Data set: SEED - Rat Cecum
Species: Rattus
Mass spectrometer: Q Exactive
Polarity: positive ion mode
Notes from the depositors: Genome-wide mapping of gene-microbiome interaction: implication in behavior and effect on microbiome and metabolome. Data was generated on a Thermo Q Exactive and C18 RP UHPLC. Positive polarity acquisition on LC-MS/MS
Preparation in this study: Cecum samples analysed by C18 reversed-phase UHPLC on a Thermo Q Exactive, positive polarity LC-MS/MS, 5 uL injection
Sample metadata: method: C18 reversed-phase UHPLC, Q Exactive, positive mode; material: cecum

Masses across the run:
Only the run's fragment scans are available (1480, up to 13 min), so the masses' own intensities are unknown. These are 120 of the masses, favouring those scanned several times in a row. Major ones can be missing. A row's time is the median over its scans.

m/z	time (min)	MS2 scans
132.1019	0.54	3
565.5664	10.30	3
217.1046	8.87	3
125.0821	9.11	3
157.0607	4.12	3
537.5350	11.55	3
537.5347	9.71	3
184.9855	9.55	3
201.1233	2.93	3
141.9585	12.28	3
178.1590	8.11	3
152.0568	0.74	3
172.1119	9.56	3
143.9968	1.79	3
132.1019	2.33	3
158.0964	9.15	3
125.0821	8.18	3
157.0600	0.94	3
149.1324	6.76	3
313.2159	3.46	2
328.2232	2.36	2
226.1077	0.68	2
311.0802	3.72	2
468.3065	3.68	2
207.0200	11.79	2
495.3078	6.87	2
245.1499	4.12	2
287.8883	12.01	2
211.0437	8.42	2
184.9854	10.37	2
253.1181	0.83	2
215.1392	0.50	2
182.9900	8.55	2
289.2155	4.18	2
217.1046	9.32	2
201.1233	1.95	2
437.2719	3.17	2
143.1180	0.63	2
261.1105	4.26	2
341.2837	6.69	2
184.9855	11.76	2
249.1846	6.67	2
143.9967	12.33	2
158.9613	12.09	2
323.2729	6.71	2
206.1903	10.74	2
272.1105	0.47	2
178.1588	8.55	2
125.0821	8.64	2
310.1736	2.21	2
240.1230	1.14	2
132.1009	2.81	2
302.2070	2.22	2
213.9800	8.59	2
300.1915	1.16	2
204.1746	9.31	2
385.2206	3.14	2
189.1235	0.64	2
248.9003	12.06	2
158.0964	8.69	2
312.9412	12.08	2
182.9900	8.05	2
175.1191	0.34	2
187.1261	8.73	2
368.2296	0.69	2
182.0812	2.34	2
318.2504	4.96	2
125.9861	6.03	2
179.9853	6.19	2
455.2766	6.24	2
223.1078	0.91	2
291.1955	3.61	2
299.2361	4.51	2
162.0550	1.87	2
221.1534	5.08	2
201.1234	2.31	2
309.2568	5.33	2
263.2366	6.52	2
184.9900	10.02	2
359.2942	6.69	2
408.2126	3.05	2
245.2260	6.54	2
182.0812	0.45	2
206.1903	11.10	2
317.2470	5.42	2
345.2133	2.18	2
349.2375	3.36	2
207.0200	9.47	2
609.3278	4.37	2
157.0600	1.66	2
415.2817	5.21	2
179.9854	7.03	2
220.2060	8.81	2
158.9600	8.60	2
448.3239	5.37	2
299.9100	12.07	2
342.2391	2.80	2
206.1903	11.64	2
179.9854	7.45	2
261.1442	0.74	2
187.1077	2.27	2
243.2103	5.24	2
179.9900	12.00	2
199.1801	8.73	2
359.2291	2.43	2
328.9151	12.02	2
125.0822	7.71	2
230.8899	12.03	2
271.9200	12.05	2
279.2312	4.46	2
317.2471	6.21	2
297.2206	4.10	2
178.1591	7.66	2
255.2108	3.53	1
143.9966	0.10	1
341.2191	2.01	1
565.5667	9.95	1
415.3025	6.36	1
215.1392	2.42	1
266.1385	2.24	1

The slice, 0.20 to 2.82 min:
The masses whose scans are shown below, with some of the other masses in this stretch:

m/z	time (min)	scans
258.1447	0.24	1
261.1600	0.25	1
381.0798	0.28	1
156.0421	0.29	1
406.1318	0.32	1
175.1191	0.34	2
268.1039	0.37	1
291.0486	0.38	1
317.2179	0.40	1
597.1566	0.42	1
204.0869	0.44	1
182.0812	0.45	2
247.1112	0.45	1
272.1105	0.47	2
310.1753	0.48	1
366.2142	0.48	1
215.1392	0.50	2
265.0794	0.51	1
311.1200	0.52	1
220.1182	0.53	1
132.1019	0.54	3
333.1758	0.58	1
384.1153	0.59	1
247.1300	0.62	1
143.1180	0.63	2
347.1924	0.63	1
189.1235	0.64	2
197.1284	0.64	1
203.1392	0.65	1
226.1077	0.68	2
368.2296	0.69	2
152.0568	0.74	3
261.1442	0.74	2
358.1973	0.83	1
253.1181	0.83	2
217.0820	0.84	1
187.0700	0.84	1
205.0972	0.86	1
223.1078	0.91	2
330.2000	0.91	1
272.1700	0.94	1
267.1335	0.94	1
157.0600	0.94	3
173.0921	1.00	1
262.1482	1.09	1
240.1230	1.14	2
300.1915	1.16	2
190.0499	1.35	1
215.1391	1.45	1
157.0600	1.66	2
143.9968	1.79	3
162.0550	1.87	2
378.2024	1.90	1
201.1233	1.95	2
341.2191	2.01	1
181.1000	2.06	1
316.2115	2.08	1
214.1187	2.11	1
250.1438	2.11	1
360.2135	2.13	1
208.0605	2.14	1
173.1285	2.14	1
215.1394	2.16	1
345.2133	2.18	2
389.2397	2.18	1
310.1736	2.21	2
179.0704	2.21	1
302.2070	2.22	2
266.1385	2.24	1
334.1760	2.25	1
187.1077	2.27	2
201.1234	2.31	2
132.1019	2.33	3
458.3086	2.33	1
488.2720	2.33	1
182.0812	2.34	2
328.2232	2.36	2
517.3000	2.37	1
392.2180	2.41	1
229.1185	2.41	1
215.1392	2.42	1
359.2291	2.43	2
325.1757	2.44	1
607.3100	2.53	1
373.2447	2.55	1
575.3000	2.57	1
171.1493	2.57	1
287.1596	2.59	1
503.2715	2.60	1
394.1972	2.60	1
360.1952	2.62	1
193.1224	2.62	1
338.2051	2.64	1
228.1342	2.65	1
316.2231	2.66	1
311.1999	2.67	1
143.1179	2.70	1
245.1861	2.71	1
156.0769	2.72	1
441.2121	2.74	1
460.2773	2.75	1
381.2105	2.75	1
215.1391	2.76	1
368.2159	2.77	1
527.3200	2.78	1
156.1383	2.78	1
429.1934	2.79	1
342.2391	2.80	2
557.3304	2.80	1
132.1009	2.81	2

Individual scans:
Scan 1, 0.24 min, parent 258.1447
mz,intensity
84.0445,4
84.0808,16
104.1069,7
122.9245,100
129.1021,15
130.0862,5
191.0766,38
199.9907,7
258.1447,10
Composition C11H20N3O4+; not identified further. This scan alone may not settle the call. Some main peaks are unassigned, so the spectrum may be mixed.

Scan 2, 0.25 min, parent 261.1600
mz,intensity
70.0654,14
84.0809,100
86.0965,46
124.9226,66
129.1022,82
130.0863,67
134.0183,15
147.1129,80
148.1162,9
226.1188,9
Candidate ion formulas, none certain: C15H21N2O2+, score 0.83. Under C15H21N2O2+: fragment formulas: 147.1129 C6H15N2O2+, 130.0863 C6H12NO2+, 129.1022 C6H13N2O+, 86.0965 C5H12N+, 84.0809 C5H10N+, 70.0654 C4H8N+. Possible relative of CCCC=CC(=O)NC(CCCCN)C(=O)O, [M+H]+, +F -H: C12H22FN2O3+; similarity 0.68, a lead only.

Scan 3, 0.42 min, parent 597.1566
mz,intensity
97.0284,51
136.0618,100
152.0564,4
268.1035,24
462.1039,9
Tentatively Nc1ncnc2c1ncn2C1OC(COP(=O)(O)OC2C(CO)OC(n3cnc4c(N)ncnc43)C2O)C(O)C1O or a related isomer (C20H25N10O10P, [M+H]+). Estimated probability 0.52. Likely class: Purine nucleotides.
Chance of each structure for C20H25N10O10P [M+H]+:
  0.32 Nc1ncnc2c1ncn2C1OC(COP(=O)(O)OC2C(CO)OC(n3cnc4c(N)ncnc43)C2O)C(O)C1O
  0.10 Nc1ncnc2c1ncn2C1OC(COP(=O)(O)OC2C(O)C(CO)OC2n2cnc3c(N)ncnc32)C(O)C1O
  0.04 Nc1ncnc2c1ncn2C1OC(COP(=O)(O)OCC2OC(n3cnc4c(N)ncnc43)C(O)C2O)C(O)C1O
  0.04 COC1OC(n2cnc3c(N)ncnc32)C(O)C1OP(=O)(O)OCC1OC(n2cnc3c(N)ncnc32)C(O)C1O
  0.50 other
Assigned peaks:
  152.0564 C5H6N5O+
  136.0618 C5H6N5+
  97.0284 C5H5O2+

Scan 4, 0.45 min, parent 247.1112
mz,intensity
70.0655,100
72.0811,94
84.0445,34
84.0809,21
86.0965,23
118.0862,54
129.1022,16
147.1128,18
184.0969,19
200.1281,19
Likely Prolyl-Methionine, CSCCC(NC(=O)C1CCCN1)C(=O)O or a close isomer (C10H18N2O3S, [M+H]+). Estimated probability 0.71.
Assigned peaks:
  200.1281 C10H18NO3+ loss of HNS
  184.0969 C9H14NO3+ loss of CH5NS
  147.1128 C6H15N2O2+ loss of C4H4OS
  129.1022 C6H13N2O+
  118.0862 C5H12NO2+
  86.0965 C5H12N+
  84.0809 C5H10N+
  84.0445 C4H6NO+
  72.0811 C4H10N+
  70.0655 C4H8N+

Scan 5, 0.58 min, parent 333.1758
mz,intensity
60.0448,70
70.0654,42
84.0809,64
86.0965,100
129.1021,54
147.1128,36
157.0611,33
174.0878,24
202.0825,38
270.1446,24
Likely formula C13H24N4O6 ([M+H]+, ion C13H25N4O6+). Estimated probability 0.83.
Assigned peaks:
  270.1446 C12H20N3O4+ loss of CH5NO2
  202.0825 C7H12N3O4+
  174.0878 C6H12N3O3+
  157.0611 C6H9N2O3+
  147.1128 C6H15N2O2+
  129.1021 C6H13N2O+
  86.0965 C5H12N+
  84.0809 C5H10N+
  70.0654 C4H8N+
  60.0448 C2H6NO+

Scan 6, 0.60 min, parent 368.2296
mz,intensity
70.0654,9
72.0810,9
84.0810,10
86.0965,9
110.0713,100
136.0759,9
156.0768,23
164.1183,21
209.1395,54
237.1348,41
Likely formula C17H29N5O4 ([M+H]+, ion C17H30N5O4+). Estimated probability 0.98.
Chance of each structure for C17H29N5O4 [M+H]+:
  0.17 CCC(C)C(NC(=O)C(NC(=O)C(N)Cc1cnc[nH]1)C(C)C)C(=O)O
  0.06 CC(C)CC(NC(=O)C(NC(=O)C(N)Cc1cnc[nH]1)C(C)C)C(=O)O
  0.77 other
Assigned peaks:
  237.1348 C11H17N4O2+
  209.1395 C10H17N4O+
  164.1183 C9H14N3+
  156.0768 C6H10N3O2+
  136.0759 C8H10NO+
  110.0713 C5H8N3+
  86.0965 C5H12N+
  84.0810 C5H10N+
  72.0810 C4H10N+
  70.0654 C4H8N+

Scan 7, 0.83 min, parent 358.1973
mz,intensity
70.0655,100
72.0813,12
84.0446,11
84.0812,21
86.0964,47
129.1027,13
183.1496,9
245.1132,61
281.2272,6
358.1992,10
Tentatively Ile-Pro-Glu, CCC(C)C(N)C(=O)N1CCCC1C(=O)NC(CCC(=O)O)C(=O)O or a related isomer (C16H27N3O6, [M+H]+). Estimated probability 0.52.
Chance of each structure for C16H27N3O6 [M+H]+:
  0.13 Ile-Pro-Glu, CCC(C)C(N)C(=O)N1CCCC1C(=O)NC(CCC(=O)O)C(=O)O
  0.10 Leu-Pro-Glu, CC(C)CC(N)C(=O)N1CCCC1C(=O)NC(CCC(=O)O)C(=O)O
  0.77 other
Assigned peaks:
  358.1992 C16H28N3O6+ precursor
  245.1132 C10H17N2O5+
  183.1496 C10H19N2O+
  129.1027 C6H13N2O+
  86.0964 C5H12N+
  84.0812 C5H10N+
  84.0446 C4H6NO+
  72.0813 C4H10N+
  70.0655 C4H8N+

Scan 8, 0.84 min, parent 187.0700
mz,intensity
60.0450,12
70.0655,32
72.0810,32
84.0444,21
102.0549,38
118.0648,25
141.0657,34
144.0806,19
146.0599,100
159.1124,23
Losses from the precursor: CH2O2 to 141.0657. Low-mass fragments fit 141.0657 C6H9N2O2+, 118.0648 C8H8N+, 102.0549 C4H8NO2+, 84.0444 C4H6NO+, 72.0810 C4H10N+, 70.0655 C4H8N+, 60.0450 C2H6NO+. Commonly read as 84.0444 (glutamate or glutamine fragment), 70.0655 (proline immonium), though other structures fit.

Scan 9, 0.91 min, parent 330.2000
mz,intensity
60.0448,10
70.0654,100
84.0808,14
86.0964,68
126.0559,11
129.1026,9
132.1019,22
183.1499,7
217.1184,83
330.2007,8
Likely formula C15H27N3O5 ([M+H]+, ion C15H28N3O5+). Estimated probability 0.71.
Chance of each structure for C15H27N3O5 [M+H]+:
  0.07 Ile-Pro-Thr, CCC(C)C(N)C(=O)N1CCCC1C(=O)NC(C(=O)O)C(C)O
  0.03 Leu-Pro-Thr, CC(C)CC(N)C(=O)N1CCCC1C(=O)NC(C(=O)O)C(C)O
  0.90 other
Assigned peaks:
  330.2007 C15H28N3O5+ precursor
  217.1184 C9H17N2O4+
  183.1499 C10H19N2O+
  132.1019 C6H14NO2+
  129.1026 C6H13N2O+
  126.0559 C6H8NO2+
  86.0964 C5H12N+
  84.0808 C5H10N+
  70.0654 C4H8N+
  60.0448 C2H6NO+

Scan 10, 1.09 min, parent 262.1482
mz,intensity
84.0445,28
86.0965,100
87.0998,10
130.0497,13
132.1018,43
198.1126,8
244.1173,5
Likely formula C11H20N2O5 ([M+H]+, ion C11H21N2O5+). The selected precursor is its M+1 isotope peak. Estimated probability 0.88.

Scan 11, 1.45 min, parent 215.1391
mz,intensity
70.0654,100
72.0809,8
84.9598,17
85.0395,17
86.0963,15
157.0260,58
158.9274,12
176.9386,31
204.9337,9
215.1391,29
Likely formula C10H18N2O3 ([M+H]+, ion C10H19N2O3+). This scan alone may not settle the call. Estimated probability 0.91.
Chance of each structure for C10H18N2O3 [M+H]+:
  0.21 H-Pro-Val-OH, CC(C)C(NC(=O)C1CCCN1)C(=O)O
  0.79 other
Assigned peaks:
  215.1391 C10H19N2O3+ precursor
  86.0963 C5H12N+
  85.0395 C3H5N2O+
  72.0809 C4H10N+
  70.0654 C4H8N+

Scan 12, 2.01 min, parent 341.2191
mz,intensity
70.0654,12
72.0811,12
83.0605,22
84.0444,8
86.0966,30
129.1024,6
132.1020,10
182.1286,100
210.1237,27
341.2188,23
Low-mass fragments fit 132.1020 C6H14NO2+, 129.1024 C6H13N2O+, 86.0966 C5H12N+, 84.0444 C4H6NO+, 83.0605 C4H7N2+, 72.0811 C4H10N+, 70.0654 C4H8N+. Commonly read as 86.0966 (leucine or isoleucine immonium), though other structures fit.

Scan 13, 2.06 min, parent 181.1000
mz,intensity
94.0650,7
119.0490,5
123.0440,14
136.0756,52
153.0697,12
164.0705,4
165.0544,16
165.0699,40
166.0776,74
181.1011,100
Composition C14H13+; not identified further. Estimated probability 1.00.
Assigned peaks:
  181.1011 C14H13+ precursor
  166.0776 C13H10+•
  165.0699 C13H9+ loss of CH4
  153.0697 C12H9+ loss of C2H4

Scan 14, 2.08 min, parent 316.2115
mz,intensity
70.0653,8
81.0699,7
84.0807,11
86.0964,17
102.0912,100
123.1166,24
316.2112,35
Likely formula C16H29NO5 ([M+H]+, ion C16H30NO5+). Estimated probability 0.96.
Chance of each structure for C16H29NO5 [M+H]+:
  0.10 COC(=O)CCC(=O)OCCN1C(C)(C)CC(O)CC1(C)C
  0.04 CC1(C)CC(OC(=O)CCCC(=O)O)CC(C)(C)N1CCO (in silico)
  0.04 COC(=O)CCC(=O)OC1CC(C)(C)N(CCO)C(C)(C)C1 (in silico)
  0.82 other
Assigned peaks:
  316.2112 C16H30NO5+ precursor
  123.1166 C9H15+
  102.0912 C5H12NO+
  86.0964 C5H12N+
  84.0807 C5H10N+
  81.0699 C6H9+
  70.0653 C4H8N+

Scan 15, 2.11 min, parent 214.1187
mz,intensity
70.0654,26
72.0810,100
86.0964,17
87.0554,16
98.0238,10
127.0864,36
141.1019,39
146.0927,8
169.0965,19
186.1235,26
Composition C9H16N3O3+; not identified further. Estimated probability 0.92.
Chance of each structure:
  0.14 Asn-Val, CC(C)C(NC(=O)C(N)CC(N)=O)C(=O)O as [M+H-H2O]+
  0.07 2-[(2S,5S)-3,6-dioxo-5-propan-2-ylpiperazin-2-yl]acetamide, CC(C)C1NC(=O)C(CC(N)=O)NC1=O as [M+H]+ (in silico)
  0.79 other
Assigned peaks:
  186.1235 C8H16N3O2+ loss of CO
  169.0965 C8H13N2O2+ loss of CH3NO
  146.0927 C5H12N3O2+ loss of C4H4O
  141.1019 C7H13N2O+ loss of C2H3NO2
  127.0864 C6H11N2O+ loss of C3H5NO2
  98.0238 C4H4NO2+
  87.0554 C3H7N2O+
  86.0964 C5H12N+
  72.0810 C4H10N+
  70.0654 C4H8N+

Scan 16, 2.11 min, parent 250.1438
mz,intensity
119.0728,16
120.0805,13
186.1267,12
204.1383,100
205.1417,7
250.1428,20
Composition C14H20NO3+; not identified further. Estimated probability 0.99.
Assigned peaks:
  250.1428 C14H20NO3+ precursor
  204.1383 C13H18NO+ loss of CH2O2
  186.1267 C13H16N+ loss of CH2O2 + H2O
  120.0805 C8H10N+
  119.0728 C8H9N+•

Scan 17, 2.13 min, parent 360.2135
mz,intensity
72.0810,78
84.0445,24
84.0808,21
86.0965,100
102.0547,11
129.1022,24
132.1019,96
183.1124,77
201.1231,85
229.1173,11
Tentatively Glu-Val-Leu, CC(C)CC(NC(=O)C(NC(=O)C(N)CCC(=O)O)C(C)C)C(=O)O or a related isomer (C16H29N3O6, [M+H]+). Estimated probability 0.52. Likely class: Polypeptides.
Assigned peaks:
  229.1173 C10H17N2O4+
  201.1231 C9H17N2O3+
  183.1124 C9H15N2O2+
  132.1019 C6H14NO2+
  129.1022 C6H13N2O+
  102.0547 C4H8NO2+
  86.0965 C5H12N+
  84.0808 C5H10N+
  84.0445 C4H6NO+
  72.0810 C4H10N+

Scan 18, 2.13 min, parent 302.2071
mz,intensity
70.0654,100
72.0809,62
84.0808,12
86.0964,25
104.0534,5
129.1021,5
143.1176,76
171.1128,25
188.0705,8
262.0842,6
Likely formula C14H27N3O4 ([M+H]+, ion C14H28N3O4+). Estimated probability 0.95.
Chance of each structure for C14H27N3O4 [M+H]+:
  0.17 Ala-Val-Ile, CCC(C)C(NC(=O)C(NC(=O)C(C)N)C(C)C)C(=O)O
  0.12 Ala-Val-Leu, CC(C)CC(NC(=O)C(NC(=O)C(C)N)C(C)C)C(=O)O
  0.71 other
Assigned peaks:
  171.1128 C8H15N2O2+
  143.1176 C7H15N2O+
  129.1021 C6H13N2O+
  86.0964 C5H12N+
  84.0808 C5H10N+
  72.0809 C4H10N+
  70.0654 C4H8N+

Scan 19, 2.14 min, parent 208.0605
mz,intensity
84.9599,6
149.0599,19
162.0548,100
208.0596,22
Likely formula C10H9NO4 ([M+H]+, ion C10H10NO4+). Estimated probability 0.90.
Assigned peaks:
  208.0596 C10H10NO4+ precursor
  162.0548 C9H8NO2+ loss of CH2O2
  149.0599 C9H9O2+ loss of CHNO2

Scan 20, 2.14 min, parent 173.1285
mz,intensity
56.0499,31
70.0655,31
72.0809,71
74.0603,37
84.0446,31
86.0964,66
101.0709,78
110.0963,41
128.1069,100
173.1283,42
Composition C8H17N2O2+; not identified further. Estimated probability 0.99.
Assigned peaks:
  173.1283 C8H17N2O2+ precursor
  128.1069 C7H14NO+ loss of CH3NO
  110.0963 C7H12N+ loss of CH5NO2
  101.0709 C4H9N2O+ loss of C4H8O
  86.0964 C5H12N+ loss of C3H5NO2
  84.0446 C4H6NO+ loss of C4H11NO
  74.0603 C3H8NO+ loss of C5H9NO
  72.0809 C4H10N+
  70.0655 C4H8N+
  56.0499 C3H6N+

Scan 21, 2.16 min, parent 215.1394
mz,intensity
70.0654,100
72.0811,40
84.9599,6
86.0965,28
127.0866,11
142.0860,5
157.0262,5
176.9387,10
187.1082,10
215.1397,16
Likely formula C10H18N2O3 ([M+H]+, ion C10H19N2O3+). Estimated probability 0.94. Likely class: Carboxylic acids and derivatives.
Assigned peaks:
  215.1397 C10H19N2O3+ precursor
  187.1082 C8H15N2O3+ loss of C2H4
  142.0860 C7H12NO2+ loss of C3H7NO
  127.0866 C6H11N2O+ loss of C4H8O2
  86.0965 C5H12N+
  72.0811 C4H10N+
  70.0654 C4H8N+

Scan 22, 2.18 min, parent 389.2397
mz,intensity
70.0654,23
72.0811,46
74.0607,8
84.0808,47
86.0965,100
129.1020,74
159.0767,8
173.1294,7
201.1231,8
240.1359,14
Likely formula C17H32N4O6 ([M+H]+, ion C17H33N4O6+). Estimated probability 0.93.
Assigned peaks:
  201.1231 C9H17N2O3+
  159.0767 C6H11N2O3+
  129.1020 C6H13N2O+
  86.0965 C5H12N+
  84.0808 C5H10N+
  74.0607 C3H8NO+
  72.0811 C4H10N+
  70.0654 C4H8N+

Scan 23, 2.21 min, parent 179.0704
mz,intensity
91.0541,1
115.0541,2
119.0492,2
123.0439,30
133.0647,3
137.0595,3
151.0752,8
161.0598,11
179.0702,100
Likely formula C10H10O3 ([M+H]+, ion C10H11O3+). Estimated probability 0.94.
Chance of each structure for C10H10O3 [M+H]+:
  0.18 5,6-dihydroxy-2-methyl-2,3-dihydroinden-1-one, CC1Cc2cc(O)c(O)cc2C1=O
  0.04 3-(3,4-dihydroxyphenyl)-2-methylprop-2-enal, CC(C=O)=Cc1ccc(O)c(O)c1
  0.03 6,7-dihydroxy-3,4-dihydro-2H-naphthalen-1-one, O=C1CCCc2cc(O)c(O)cc21
  0.75 other
Assigned peaks:
  179.0702 C10H11O3+ precursor
  161.0598 C10H9O2+ loss of H2O
  151.0752 C9H11O2+ loss of CO
  137.0595 C8H9O2+ loss of C2H2O
  133.0647 C9H9O+ loss of CH2O2
  123.0439 C7H7O2+ loss of C3H4O
  119.0492 C8H7O+ loss of C2H4O2
  115.0541 C9H7+ loss of CH2O2 + H2O
  91.0541 C7H7+ loss of C3H4O3

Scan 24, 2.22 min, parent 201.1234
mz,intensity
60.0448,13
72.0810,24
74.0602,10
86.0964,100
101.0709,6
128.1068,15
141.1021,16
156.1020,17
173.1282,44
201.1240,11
Likely formula C9H16N2O3 ([M+H]+, ion C9H17N2O3+). Estimated probability 0.88. Likely class: Carboxylic acids and derivatives.
Chance of each structure for C9H16N2O3 [M+H]+:
  0.22 Cyclo-(Ile-Ser), CCC(C)C1NC(=O)C(CO)NC1=O
  0.19 CC(C)CC1N=C(O)C(CO)N=C1O
  0.59 other
Assigned peaks:
  201.1240 C9H17N2O3+ precursor
  173.1282 C8H17N2O2+ loss of CO
  156.1020 C8H14NO2+ loss of CH3NO
  141.1021 C7H13N2O+ loss of C2H4O2
  128.1068 C7H14NO+ loss of C2H3NO2
  101.0709 C4H9N2O+
  86.0964 C5H12N+
  74.0602 C3H8NO+
  72.0810 C4H10N+
  60.0448 C2H6NO+

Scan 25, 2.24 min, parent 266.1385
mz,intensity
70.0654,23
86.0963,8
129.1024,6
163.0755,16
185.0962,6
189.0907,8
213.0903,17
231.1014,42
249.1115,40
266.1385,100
Composition C14H20NO4+; not identified further. Estimated probability 0.99.
Assigned peaks:
  266.1385 C14H20NO4+ precursor
  249.1115 C14H17O4+ loss of NH3
  231.1014 C14H15O3+ loss of H2O + NH3
  213.0903 C14H13O2+ loss of 2 H2O + NH3
  189.0907 C12H13O2+ loss of C2H7NO2
  185.0962 C13H13O+
  163.0755 C10H11O2+

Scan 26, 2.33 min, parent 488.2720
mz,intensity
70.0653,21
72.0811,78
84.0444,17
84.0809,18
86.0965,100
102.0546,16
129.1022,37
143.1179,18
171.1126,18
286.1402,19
Likely formula C21H37N5O8 ([M+H]+, ion C21H38N5O8+). Estimated probability 0.90.
Assigned peaks:
  286.1402 C12H20N3O5+
  171.1126 C8H15N2O2+
  143.1179 C7H15N2O+
  129.1022 C6H13N2O+
  102.0546 C4H8NO2+
  86.0965 C5H12N+
  84.0809 C5H10N+
  84.0444 C4H6NO+
  72.0811 C4H10N+
  70.0653 C4H8N+

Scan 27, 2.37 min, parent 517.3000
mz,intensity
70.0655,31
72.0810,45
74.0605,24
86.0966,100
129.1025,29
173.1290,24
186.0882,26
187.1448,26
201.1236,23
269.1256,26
Low-mass fragments fit 129.1025 C6H13N2O+, 86.0966 C5H12N+, 74.0605 C3H8NO+, 72.0810 C4H10N+, 70.0655 C4H8N+. Commonly read as 86.0966 (leucine or isoleucine immonium), 70.0655 (proline immonium), though other structures fit.

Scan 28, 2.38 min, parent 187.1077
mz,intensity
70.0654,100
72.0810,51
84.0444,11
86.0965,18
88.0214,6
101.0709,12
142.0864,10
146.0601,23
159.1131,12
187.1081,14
Likely formula C8H14N2O3 ([M+H]+, ion C8H15N2O3+). Estimated probability 0.74.
Chance of each structure for C8H14N2O3 [M+H]+:
  0.33 H-pro-ala-oh, CC(NC(=O)C1CCCN1)C(=O)O
  0.03 3-(hydroxymethyl)-6-propan-2-ylpiperazine-2,5-dione, CC(C)C1NC(=O)C(CO)NC1=O
  0.64 other
Assigned peaks:
  187.1081 C8H15N2O3+ precursor
  159.1131 C7H15N2O2+ loss of CO
  142.0864 C7H12NO2+ loss of CH3NO
  101.0709 C4H9N2O+ loss of C4H6O2
  86.0965 C5H12N+
  84.0444 C4H6NO+
  72.0810 C4H10N+
  70.0654 C4H8N+

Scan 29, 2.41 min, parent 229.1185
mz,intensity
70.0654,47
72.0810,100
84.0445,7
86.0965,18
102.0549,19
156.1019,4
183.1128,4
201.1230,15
Best ion formula, uncertain: C10H17N2O4+. Estimated probability 0.85.
Assigned peaks:
  201.1230 C9H17N2O3+ loss of CO
  183.1128 C9H15N2O2+ loss of CH2O2
  156.1019 C8H14NO2+ loss of C2H3NO2
  102.0549 C4H8NO2+
  86.0965 C5H12N+
  84.0445 C4H6NO+
  72.0810 C4H10N+
  70.0654 C4H8N+

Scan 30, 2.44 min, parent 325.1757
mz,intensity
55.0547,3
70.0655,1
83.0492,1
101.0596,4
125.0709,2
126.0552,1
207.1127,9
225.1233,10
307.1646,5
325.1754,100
Best ion formula, uncertain: C16H25N2O5+. Estimated probability 0.80.
Assigned peaks:
  325.1754 C16H25N2O5+ precursor
  307.1646 C16H23N2O4+ loss of H2O
  225.1233 C11H17N2O3+
  207.1127 C11H15N2O2+
  126.0552 C6H8NO2+
  125.0709 C6H9N2O+
  101.0596 C5H9O2+
  83.0492 C5H7O+
  70.0655 C4H8N+
  55.0547 C4H7+

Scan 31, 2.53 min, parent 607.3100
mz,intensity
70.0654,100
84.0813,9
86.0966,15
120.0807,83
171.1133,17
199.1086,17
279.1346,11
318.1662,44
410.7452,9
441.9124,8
Likely formula C28H42N6O9 ([M+H]+, ion C28H43N6O9+). Estimated probability 0.89.
Chance of each structure for C28H42N6O9 [M+H]+:
  0.18 CC(N)C(=O)NC(C)C(=O)NC(Cc1ccccc1)C(=O)N1CCCC1C(=O)NC(C(=O)NC(C(=O)O)C(C)O)C(C)O (in silico)
  0.82 other
Assigned peaks:
  318.1662 C13H24N3O6+
  199.1086 C9H15N2O3+
  171.1133 C8H15N2O2+
  120.0807 C8H10N+
  86.0966 C5H12N+
  84.0813 C5H10N+
  70.0654 C4H8N+

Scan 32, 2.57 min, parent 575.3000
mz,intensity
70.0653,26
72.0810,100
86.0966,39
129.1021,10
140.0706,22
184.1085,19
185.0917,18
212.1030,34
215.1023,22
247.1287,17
Low-mass fragments fit 140.0706 C7H10NO2+, 129.1021 C6H13N2O+, 86.0966 C5H12N+, 72.0810 C4H10N+, 70.0653 C4H8N+. Commonly read as 86.0966 (leucine or isoleucine immonium), 70.0653 (proline immonium), though other structures fit.

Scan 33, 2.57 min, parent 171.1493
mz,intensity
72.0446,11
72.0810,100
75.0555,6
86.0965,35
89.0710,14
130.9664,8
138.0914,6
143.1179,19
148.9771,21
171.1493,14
Likely formula C9H18N2O ([M+H]+, ion C9H19N2O+). Estimated probability 0.95.
Chance of each structure for C9H18N2O [M+H]+:
  0.11 3-Cyclohexyl-1,1-dimethylurea, CN(C)C(=O)NC1CCCCC1
  0.89 other
Assigned peaks:
  171.1493 C9H19N2O+ precursor
  143.1179 C7H15N2O+ loss of C2H4
  89.0710 C3H9N2O+ loss of C6H10
  86.0965 C5H12N+ loss of C4H7NO
  75.0555 C2H7N2O+ loss of C7H12
  72.0810 C4H10N+ loss of C5H9NO
  72.0446 C3H6NO+ loss of C6H13N

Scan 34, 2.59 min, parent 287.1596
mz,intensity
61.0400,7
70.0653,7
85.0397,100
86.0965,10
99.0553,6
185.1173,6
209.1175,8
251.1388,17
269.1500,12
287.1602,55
Best ion formula, uncertain: C13H23N2O5+. Estimated probability 0.72.
Assigned peaks:
  287.1602 C13H23N2O5+ precursor
  269.1500 C13H21N2O4+ loss of H2O
  251.1388 C13H19N2O3+ loss of 2 H2O
  209.1175 C12H17O3+ loss of CH6N2O2
  185.1173 C10H17O3+
  99.0553 C4H7N2O+
  86.0965 C5H12N+
  85.0397 C3H5N2O+
  70.0653 C4H8N+

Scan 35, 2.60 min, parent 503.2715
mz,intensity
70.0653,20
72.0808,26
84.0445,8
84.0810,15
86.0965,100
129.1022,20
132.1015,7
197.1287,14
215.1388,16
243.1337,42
Likely formula C22H38N4O9 ([M+H]+, ion C22H39N4O9+). Estimated probability 0.72.
Chance of each structure for C22H38N4O9 [M+H]+:
  0.13 CC(C)CC(N)C(=O)NC(CCC(=O)O)C(=O)NC(CCC(=O)O)C(=O)NC(CC(C)C)C(=O)O
  0.87 other
Assigned peaks:
  243.1337 C11H19N2O4+
  215.1388 C10H19N2O3+
  197.1287 C10H17N2O2+
  132.1015 C6H14NO2+
  129.1022 C6H13N2O+
  86.0965 C5H12N+
  84.0810 C5H10N+
  84.0445 C4H6NO+
  72.0808 C4H10N+
  70.0653 C4H8N+

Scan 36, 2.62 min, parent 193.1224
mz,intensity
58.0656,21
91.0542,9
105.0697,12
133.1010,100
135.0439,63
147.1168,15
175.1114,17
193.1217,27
Composition C12H17O2+; not identified further. Estimated probability 1.00.
Assigned peaks:
  193.1217 C12H17O2+ precursor
  175.1114 C12H15O+ loss of H2O
  147.1168 C11H15+ loss of CH2O2
  135.0439 C8H7O2+ loss of C4H10
  133.1010 C10H13+ loss of C2H4O2
  105.0697 C8H9+ loss of C4H8O2
  91.0542 C7H7+

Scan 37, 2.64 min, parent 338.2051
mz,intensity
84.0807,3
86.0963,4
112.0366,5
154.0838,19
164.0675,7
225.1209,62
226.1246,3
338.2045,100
Likely formula C15H29N3O4 ([M+Na]+, ion C15H29N3NaO4+). Estimated probability 0.97.
Assigned peaks:
  338.2045 C15H29N3NaO4+ precursor
  225.1209 C9H18N2NaO3+
  154.0838 C6H13NNaO2+
  112.0366 C3H7NNaO2+
  86.0963 C5H12N+
  84.0807 C5H10N+

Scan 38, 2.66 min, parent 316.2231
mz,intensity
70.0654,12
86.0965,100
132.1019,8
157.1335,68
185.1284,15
Appears at about the same time as scan 37, and together they fit one molecule, C15H29N3O4, as [M+Na]+ there and [M+H]+ here. The ion is then C15H30N3O4+.
Chance of each structure for C15H29N3O4 [M+H]+:
  0.08 Ala-Ile-Ile, CCC(C)C(NC(=O)C(NC(=O)C(C)N)C(C)CC)C(=O)O
  0.06 Ala-Ile-Leu, CCC(C)C(NC(=O)C(C)N)C(=O)NC(CC(C)C)C(=O)O
  0.05 Ala-Leu-Ile, CCC(C)C(NC(=O)C(CC(C)C)NC(=O)C(C)N)C(=O)O
  0.03 Ala-Leu-Leu, CC(C)CC(NC(=O)C(CC(C)C)NC(=O)C(C)N)C(=O)O
  0.78 other
Assigned peaks:
  185.1284 C9H17N2O2+
  157.1335 C8H17N2O+
  132.1019 C6H14NO2+
  86.0965 C5H12N+
  70.0654 C4H8N+

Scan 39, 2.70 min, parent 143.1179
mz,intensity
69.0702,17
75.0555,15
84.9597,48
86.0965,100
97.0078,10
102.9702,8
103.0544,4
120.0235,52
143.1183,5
Best ion formula, uncertain: C7H15N2O+. Possibly formed in the source. Estimated probability 0.86.
Assigned peaks:
  143.1183 C7H15N2O+ precursor
  86.0965 C5H12N+ loss of C2H3NO
  75.0555 C2H7N2O+ loss of C5H8
  69.0702 C5H9+ loss of C2H6N2O

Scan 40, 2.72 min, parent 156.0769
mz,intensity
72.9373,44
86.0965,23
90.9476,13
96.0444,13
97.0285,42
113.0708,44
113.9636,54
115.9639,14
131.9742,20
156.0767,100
Best ion formula, uncertain: C6H10N3O2+.

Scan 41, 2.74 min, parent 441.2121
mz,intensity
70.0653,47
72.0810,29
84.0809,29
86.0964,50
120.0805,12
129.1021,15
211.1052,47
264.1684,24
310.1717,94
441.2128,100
Low-mass fragments fit 129.1021 C6H13N2O+, 120.0805 C8H10N+, 86.0964 C5H12N+, 84.0809 C5H10N+, 72.0810 C4H10N+, 70.0653 C4H8N+. Commonly read as 86.0964 (leucine or isoleucine immonium), 84.0809 (lysine or pipecolate immonium), 70.0653 (proline immonium), though other structures fit.

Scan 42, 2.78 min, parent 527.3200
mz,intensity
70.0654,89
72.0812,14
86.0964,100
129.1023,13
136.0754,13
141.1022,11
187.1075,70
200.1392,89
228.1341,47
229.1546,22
Likely formula C24H42N6O7 ([M+H]+, ion C24H43N6O7+). Estimated probability 0.78.
Assigned peaks:
  229.1546 C11H21N2O3+
  228.1341 C10H18N3O3+
  200.1392 C9H18N3O2+
  187.1075 C8H15N2O3+
  141.1022 C7H13N2O+
  136.0754 C8H10NO+
  129.1023 C6H13N2O+
  86.0964 C5H12N+
  72.0812 C4H10N+
  70.0654 C4H8N+

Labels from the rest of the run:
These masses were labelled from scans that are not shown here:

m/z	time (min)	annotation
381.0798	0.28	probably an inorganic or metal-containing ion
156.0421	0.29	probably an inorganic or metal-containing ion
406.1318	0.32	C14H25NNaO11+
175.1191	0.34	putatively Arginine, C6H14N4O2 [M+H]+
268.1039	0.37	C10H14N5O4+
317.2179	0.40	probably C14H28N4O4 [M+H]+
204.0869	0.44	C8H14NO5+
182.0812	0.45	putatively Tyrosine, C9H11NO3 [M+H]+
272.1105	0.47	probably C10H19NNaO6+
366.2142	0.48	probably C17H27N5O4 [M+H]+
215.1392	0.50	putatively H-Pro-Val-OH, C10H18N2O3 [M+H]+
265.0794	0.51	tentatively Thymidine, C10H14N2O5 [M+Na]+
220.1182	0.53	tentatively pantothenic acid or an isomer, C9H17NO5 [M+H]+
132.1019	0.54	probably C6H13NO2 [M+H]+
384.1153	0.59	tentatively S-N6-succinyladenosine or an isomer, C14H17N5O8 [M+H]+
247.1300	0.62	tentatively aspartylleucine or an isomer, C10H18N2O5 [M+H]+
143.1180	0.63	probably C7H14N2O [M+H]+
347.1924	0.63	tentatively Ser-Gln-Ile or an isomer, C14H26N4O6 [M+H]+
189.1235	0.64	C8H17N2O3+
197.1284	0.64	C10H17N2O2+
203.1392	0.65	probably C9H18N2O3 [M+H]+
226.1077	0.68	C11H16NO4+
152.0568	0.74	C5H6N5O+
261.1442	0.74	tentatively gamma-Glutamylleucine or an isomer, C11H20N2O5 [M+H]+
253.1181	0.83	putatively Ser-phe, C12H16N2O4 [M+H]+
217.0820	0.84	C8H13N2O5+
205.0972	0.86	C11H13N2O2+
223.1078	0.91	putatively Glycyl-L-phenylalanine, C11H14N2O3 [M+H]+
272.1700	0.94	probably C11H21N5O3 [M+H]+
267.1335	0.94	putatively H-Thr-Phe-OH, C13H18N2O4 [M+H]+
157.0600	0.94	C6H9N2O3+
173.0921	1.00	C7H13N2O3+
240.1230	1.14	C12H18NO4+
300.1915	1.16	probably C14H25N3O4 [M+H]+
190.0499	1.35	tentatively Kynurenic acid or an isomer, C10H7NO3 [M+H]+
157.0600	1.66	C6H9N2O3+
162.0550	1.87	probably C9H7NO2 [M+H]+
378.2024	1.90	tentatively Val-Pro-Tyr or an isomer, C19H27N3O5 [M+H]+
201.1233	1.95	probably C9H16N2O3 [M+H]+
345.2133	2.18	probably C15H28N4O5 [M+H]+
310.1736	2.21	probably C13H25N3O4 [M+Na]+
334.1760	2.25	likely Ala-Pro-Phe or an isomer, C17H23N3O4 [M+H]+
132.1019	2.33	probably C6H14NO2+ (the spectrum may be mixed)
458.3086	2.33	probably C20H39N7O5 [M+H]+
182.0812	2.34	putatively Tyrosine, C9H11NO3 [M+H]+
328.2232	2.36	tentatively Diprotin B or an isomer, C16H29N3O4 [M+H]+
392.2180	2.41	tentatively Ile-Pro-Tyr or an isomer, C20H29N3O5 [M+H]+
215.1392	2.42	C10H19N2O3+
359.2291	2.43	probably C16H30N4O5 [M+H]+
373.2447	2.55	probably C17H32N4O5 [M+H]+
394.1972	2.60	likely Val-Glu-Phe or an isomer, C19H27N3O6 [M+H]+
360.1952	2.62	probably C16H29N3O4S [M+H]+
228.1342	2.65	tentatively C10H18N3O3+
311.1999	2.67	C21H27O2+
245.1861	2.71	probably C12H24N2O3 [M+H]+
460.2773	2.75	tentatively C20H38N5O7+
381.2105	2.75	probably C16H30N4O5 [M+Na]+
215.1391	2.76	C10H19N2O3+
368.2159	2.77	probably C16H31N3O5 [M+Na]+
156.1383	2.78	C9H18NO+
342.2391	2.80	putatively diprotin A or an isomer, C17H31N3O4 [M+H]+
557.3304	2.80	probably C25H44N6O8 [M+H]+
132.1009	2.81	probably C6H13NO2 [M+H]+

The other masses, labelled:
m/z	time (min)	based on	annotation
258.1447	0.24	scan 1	probably C11H20N3O4+ (the spectrum may be mixed)
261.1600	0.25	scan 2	unassigned
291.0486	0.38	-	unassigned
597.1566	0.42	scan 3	tentatively Nc1ncnc2c1ncn2C1OC(COP(=O)(O)OC2C(CO)OC(n3cnc4c(N)ncnc43)C2O)C(O)C1O or an isomer, C20H25N10O10P [M+H]+
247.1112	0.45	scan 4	likely Prolyl-Methionine or an isomer, C10H18N2O3S [M+H]+
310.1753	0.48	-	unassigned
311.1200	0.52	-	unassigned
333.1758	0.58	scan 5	probably C13H24N4O6 [M+H]+
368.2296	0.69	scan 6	probably C17H29N5O4 [M+H]+
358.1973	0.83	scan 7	tentatively Ile-Pro-Glu or an isomer, C16H27N3O6 [M+H]+
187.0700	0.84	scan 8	unassigned
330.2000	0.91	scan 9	probably C15H27N3O5 [M+H]+
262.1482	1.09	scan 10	perhaps an isotope peak of C11H21N2O5+
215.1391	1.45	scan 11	probably C10H18N2O3 [M+H]+
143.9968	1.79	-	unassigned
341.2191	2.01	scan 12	unassigned
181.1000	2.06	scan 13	C14H13+
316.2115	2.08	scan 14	probably C16H29NO5 [M+H]+
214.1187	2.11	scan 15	C9H16N3O3+
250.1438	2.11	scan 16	C14H20NO3+
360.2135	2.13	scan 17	tentatively Glu-Val-Leu or an isomer, C16H29N3O6 [M+H]+
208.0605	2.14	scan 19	probably C10H9NO4 [M+H]+
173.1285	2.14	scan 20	C8H17N2O2+
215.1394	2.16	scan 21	probably C10H18N2O3 [M+H]+
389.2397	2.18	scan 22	probably C17H32N4O6 [M+H]+
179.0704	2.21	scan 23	probably C10H10O3 [M+H]+
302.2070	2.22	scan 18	probably C14H27N3O4 [M+H]+
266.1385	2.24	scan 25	C14H20NO4+
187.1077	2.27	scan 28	probably C8H14N2O3 [M+H]+
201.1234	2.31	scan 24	probably C9H16N2O3 [M+H]+
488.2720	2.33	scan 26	probably C21H37N5O8 [M+H]+
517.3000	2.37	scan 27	unassigned
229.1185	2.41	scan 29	tentatively C10H17N2O4+
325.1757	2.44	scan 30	tentatively C16H25N2O5+
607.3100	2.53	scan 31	probably C28H42N6O9 [M+H]+
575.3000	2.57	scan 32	unassigned
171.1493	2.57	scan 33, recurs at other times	probably C9H18N2O [M+H]+ (perhaps background, or a peak's tail)
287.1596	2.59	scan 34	tentatively C13H23N2O5+
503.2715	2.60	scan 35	probably C22H38N4O9 [M+H]+
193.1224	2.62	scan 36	C12H17O2+
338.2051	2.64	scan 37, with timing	probably [M+Na]+ of the molecule that gives 316.2231 (C15H29N3O4)
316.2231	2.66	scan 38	probably C15H29N3O4 [M+H]+
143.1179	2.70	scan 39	tentatively C7H15N2O+
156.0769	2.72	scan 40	tentatively C6H10N3O2+
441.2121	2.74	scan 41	unassigned
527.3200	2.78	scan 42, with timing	probably C24H42N6O7 [M+H]+, though it may just be [2M+K]+ of the molecule that gives 245.1861 (C12H24N2O3)
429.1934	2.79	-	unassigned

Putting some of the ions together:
- At 2.66 min, 2 masses probably come from one molecule, C15H29N3O4: 316.2231 [M+H]+ and 338.2051 [M+Na]+.